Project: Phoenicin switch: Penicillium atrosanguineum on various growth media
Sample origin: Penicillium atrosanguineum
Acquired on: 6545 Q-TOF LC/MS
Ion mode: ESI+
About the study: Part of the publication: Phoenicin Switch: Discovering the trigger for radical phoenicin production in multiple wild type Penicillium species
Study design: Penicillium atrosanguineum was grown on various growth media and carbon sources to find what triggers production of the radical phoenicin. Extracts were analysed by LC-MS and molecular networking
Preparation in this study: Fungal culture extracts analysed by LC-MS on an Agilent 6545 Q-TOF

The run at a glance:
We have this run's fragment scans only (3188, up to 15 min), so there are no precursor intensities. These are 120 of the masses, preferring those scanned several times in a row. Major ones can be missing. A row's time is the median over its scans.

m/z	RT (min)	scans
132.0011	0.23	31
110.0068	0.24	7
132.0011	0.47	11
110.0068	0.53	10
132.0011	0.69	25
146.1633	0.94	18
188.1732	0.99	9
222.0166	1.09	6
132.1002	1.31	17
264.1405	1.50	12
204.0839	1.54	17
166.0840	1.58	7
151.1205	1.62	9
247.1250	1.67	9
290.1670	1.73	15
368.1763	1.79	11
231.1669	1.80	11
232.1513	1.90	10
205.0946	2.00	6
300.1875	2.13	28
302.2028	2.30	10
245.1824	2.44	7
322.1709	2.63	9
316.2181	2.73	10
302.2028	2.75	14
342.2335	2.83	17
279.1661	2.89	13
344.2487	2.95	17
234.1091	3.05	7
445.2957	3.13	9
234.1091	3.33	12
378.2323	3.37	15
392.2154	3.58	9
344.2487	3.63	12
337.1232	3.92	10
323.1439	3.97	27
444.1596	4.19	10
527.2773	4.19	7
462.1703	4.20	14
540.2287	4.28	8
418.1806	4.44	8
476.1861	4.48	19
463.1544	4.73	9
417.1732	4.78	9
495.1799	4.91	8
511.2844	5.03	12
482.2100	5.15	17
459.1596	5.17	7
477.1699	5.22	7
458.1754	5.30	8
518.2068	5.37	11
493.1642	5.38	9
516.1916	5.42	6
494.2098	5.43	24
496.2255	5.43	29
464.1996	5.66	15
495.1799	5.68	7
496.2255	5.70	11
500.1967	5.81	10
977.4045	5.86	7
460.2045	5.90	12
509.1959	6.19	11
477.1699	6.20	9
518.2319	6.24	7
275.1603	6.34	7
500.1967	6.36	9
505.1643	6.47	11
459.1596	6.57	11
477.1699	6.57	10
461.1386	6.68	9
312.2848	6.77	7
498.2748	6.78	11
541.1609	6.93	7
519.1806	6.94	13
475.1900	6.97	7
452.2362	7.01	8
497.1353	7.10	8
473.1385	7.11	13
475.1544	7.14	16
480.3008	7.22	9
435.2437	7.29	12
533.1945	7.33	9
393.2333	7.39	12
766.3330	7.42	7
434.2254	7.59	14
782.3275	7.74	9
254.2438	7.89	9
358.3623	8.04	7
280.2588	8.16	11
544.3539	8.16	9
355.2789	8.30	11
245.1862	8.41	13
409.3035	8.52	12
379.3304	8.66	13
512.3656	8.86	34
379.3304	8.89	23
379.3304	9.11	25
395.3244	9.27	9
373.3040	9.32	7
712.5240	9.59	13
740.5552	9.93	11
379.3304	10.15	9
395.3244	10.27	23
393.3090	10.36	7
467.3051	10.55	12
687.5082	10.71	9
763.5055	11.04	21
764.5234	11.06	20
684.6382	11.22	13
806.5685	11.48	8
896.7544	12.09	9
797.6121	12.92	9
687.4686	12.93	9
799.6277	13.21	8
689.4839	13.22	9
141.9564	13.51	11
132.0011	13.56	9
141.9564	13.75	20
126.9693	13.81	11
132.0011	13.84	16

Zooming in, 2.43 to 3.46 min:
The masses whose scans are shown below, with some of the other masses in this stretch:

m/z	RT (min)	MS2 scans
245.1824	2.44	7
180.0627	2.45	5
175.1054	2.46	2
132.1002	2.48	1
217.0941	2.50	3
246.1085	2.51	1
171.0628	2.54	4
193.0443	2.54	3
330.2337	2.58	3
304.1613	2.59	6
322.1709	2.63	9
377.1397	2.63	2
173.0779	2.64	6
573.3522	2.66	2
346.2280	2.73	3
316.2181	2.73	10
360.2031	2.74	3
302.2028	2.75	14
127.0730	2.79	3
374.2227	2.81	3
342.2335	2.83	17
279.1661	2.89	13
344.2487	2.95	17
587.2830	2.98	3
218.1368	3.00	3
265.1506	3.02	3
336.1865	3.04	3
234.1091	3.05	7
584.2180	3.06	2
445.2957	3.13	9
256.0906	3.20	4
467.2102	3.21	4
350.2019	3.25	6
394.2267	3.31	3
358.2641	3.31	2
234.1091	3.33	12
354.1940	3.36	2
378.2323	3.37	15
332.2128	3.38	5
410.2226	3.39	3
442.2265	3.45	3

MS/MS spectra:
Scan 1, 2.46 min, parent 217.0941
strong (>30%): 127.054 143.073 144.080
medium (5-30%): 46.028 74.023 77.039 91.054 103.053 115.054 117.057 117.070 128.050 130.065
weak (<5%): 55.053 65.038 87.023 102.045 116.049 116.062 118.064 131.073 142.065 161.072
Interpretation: Low-mass fragments fit 117.070 C9H9+, 103.053 C8H7+, 91.054 C7H7+, 77.039 C6H5+, 74.023 C2H4NO2+. No formula scored well. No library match.

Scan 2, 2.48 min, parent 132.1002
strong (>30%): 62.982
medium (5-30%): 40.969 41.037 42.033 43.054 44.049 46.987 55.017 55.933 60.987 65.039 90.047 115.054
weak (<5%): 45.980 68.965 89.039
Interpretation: Losses from the precursor: C3H9NO2 to 41.037. Low-mass fragments fit 44.049 C2H6N+, 43.054 C3H7+, 42.033 C2H4N+. No formula scored well. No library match.

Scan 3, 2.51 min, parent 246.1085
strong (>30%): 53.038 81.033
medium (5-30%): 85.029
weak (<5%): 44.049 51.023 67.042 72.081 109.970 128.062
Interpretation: Low-mass fragments fit 85.029 C4H5O2+, 53.038 C4H5+. Candidate ion formulas, none certain: C9H16N3O5+, score 0.18. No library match.

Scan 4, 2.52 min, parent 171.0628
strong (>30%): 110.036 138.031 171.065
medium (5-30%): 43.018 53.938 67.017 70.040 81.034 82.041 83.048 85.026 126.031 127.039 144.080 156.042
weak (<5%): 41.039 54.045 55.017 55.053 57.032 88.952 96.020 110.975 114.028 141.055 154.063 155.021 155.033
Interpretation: Likely formula C8H10O4 ([M+H]+, ion C8H11O4+). Estimated probability 0.84.
Annotated peaks:
- 41.039 C3H5+ loss of C5H6O4
- 43.018 C2H3O+ loss of C6H8O3
- 67.017 C4H3O+ loss of C4H8O3
- 81.034 C5H5O+ loss of C3H6O3
- 83.048 C5H7O+ loss of C3H4O3
- 110.036 C6H6O2+•
- 126.031 C6H6O3+•
- 127.039 C6H7O3+ loss of C2H4O
- 138.031 C7H6O3+•
- 156.042 C7H8O4+•
- 171.065 C8H11O4+ precursor

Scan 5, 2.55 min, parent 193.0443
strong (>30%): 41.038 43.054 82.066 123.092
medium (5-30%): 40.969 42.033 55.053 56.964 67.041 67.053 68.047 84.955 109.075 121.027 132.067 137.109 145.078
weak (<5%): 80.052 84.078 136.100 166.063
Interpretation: Elutes with scan 4, and together they fit one molecule, C8H10O4, as [M+H]+ there and [M+Na]+ here. Without that clue: Low-mass fragments fit 55.053 C4H7+, 41.038 C3H5+. No formula scored well. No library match.

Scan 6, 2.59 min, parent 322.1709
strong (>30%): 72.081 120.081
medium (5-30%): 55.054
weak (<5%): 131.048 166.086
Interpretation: Low-mass fragments fit 120.081 C8H10N+, 72.081 C4H10N+, 55.054 C4H7+. No formula scored well. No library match.

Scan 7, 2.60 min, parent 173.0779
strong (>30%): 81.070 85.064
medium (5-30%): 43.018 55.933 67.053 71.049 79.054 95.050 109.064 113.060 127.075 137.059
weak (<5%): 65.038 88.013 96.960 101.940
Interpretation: No formula scored well. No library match.

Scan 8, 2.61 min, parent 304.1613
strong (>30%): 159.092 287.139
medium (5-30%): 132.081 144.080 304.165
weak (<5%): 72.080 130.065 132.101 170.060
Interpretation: Low-mass fragments fit 132.081 C9H10N+. No formula scored well. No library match.

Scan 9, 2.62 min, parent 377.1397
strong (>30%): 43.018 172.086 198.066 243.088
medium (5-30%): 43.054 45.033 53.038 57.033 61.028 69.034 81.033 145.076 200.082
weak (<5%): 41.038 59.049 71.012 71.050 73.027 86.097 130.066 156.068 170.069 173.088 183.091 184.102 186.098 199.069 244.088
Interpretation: Low-mass fragments fit 172.086 C10H10N3+, 61.028 C2H5O2+, 57.033 C3H5O+, 45.033 C2H5O+, 43.054 C3H7+, 43.018 C2H3O+. No formula scored well. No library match.

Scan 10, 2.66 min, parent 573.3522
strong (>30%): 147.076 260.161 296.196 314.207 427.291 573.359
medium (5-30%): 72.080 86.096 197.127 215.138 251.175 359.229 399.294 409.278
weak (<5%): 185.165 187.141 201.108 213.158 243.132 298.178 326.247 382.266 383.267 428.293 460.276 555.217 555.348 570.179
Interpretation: Low-mass fragments fit 147.076 C5H11N2O3+, 86.096 C5H12N+, 72.080 C4H10N+. No formula scored well. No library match.

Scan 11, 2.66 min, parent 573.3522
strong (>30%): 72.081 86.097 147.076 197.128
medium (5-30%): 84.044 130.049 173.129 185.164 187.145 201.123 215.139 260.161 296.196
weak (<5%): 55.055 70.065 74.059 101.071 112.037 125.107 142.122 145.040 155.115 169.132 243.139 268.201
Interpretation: Low-mass fragments fit 130.049 C5H8NO3+, 86.097 C5H12N+, 84.044 C4H6NO+, 72.081 C4H10N+. Candidate ion formulas, none certain: C32H49N2O7+, score 0.23. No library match.

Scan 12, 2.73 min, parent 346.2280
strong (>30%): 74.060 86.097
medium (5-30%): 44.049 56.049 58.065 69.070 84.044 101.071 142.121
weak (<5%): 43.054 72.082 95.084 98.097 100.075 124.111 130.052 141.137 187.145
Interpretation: Low-mass fragments fit 101.071 C4H9N2O+, 86.097 C5H12N+, 84.044 C4H6NO+, 74.060 C3H8NO+, 69.070 C5H9+, 58.065 C3H8N+, 56.049 C3H6N+, 44.049 C2H6N+. No formula scored well. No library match.

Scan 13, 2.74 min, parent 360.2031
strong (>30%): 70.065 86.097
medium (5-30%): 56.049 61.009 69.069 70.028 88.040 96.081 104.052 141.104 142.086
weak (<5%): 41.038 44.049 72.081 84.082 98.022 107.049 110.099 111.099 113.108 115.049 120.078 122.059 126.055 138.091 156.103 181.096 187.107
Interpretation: Low-mass fragments fit 96.081 C6H10N+, 88.040 C3H6NO2+, 86.097 C5H12N+, 70.065 C4H8N+, 70.028 C3H4NO+, 69.069 C5H9+, 56.049 C3H6N+. Candidate ion formulas, none certain: C16H31N3O4P+, score 0.11. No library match.

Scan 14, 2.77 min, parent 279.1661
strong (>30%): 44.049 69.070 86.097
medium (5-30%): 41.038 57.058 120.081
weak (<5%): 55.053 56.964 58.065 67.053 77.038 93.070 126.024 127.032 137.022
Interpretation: Low-mass fragments fit 86.097 C5H12N+, 69.070 C5H9+, 44.049 C2H6N+, 41.038 C3H5+. No formula scored well. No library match.

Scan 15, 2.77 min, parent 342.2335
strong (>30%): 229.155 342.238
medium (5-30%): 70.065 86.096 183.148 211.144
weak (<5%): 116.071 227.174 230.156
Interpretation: Low-mass fragments fit 86.096 C5H12N+, 70.065 C4H8N+. No formula scored well. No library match.

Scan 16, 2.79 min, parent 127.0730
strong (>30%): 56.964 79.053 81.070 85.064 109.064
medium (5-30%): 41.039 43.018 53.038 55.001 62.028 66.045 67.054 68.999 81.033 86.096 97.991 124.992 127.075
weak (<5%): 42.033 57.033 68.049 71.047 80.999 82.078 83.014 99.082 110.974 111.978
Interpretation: Likely formula C7H10O2 ([M+H]+, ion C7H11O2+). Estimated probability 0.80.
Annotated peaks:
- 41.039 C3H5+ loss of C4H6O2
- 43.018 C2H3O+ loss of C5H8O
- 53.038 C4H5+ loss of C3H6O2
- 67.054 C5H7+ loss of C2H4O2
- 79.053 C6H7+ loss of CH4O2
- 81.033 C5H5O+ loss of C2H6O
- 81.070 C6H9+ loss of CH2O2
- 85.064 C5H9O+ loss of C2H2O
- 109.064 C7H9O+ loss of H2O
- 127.075 C7H11O2+ precursor

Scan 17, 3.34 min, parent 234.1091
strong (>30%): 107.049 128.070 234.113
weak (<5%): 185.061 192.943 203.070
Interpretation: Likely formula C13H15NO3 ([M+H]+, ion C13H16NO3+). Estimated probability 0.84.
Annotated peaks:
- 107.049 C7H7O+ loss of C6H9NO2
- 128.070 C6H10NO2+ loss of C7H6O
- 234.113 C13H16NO3+ precursor

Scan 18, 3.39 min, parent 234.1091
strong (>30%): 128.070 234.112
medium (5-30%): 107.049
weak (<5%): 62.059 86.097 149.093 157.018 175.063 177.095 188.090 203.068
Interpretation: Likely formula C13H15NO3 ([M+H]+, ion C13H16NO3+). Estimated probability 0.83.
Annotated peaks:
- 86.097 C5H12N+ loss of C8H4O3
- 107.049 C7H7O+ loss of C6H9NO2
- 128.070 C6H10NO2+ loss of C7H6O
- 234.112 C13H16NO3+ precursor

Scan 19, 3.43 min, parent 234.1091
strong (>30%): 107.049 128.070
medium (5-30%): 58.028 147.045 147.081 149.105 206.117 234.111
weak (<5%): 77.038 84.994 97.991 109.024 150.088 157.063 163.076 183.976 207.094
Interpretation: Likely formula C13H15NO3 ([M+H]+, ion C13H16NO3+). Estimated probability 0.82.
Annotated peaks:
- 58.028 C2H4NO+ loss of C11H12O2
- 77.038 C6H5+ loss of C7H11NO3
- 107.049 C7H7O+ loss of C6H9NO2
- 128.070 C6H10NO2+ loss of C7H6O
- 147.045 C9H7O2+ loss of C4H9NO
- 147.081 C10H11O+ loss of C3H5NO2
- 206.117 C12H16NO2+ loss of CO
- 234.111 C13H16NO3+ precursor

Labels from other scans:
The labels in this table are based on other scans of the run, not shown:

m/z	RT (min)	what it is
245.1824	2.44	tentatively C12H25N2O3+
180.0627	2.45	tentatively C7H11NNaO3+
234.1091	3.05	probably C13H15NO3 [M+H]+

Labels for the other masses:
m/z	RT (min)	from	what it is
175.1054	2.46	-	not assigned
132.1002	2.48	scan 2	not assigned
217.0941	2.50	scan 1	not assigned
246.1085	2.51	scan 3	not assigned
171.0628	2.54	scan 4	probably C8H10O4 [M+H]+
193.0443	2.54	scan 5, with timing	probably [M+Na]+ of the molecule that gives 171.0628 (C8H10O4)
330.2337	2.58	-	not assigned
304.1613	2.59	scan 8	not assigned
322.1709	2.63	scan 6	not assigned
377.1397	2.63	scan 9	not assigned
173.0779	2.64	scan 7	not assigned
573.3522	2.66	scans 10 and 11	not assigned
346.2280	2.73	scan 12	not assigned
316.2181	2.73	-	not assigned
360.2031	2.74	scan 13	not assigned
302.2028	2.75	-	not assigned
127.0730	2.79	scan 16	probably C7H10O2 [M+H]+
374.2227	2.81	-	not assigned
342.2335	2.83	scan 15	not assigned
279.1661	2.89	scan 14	not assigned
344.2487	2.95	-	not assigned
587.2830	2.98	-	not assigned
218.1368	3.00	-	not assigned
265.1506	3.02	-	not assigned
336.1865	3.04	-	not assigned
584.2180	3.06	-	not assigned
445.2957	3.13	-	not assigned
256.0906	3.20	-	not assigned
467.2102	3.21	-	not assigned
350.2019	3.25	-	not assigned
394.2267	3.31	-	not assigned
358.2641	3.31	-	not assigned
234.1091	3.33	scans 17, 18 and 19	probably C13H15NO3 [M+H]+
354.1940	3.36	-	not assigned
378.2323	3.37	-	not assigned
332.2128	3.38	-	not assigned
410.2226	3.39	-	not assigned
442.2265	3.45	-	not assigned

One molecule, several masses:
- At 2.54 min, 2 masses probably come from one molecule, C8H10O4: 171.0628 [M+H]+ and 193.0443 [M+Na]+.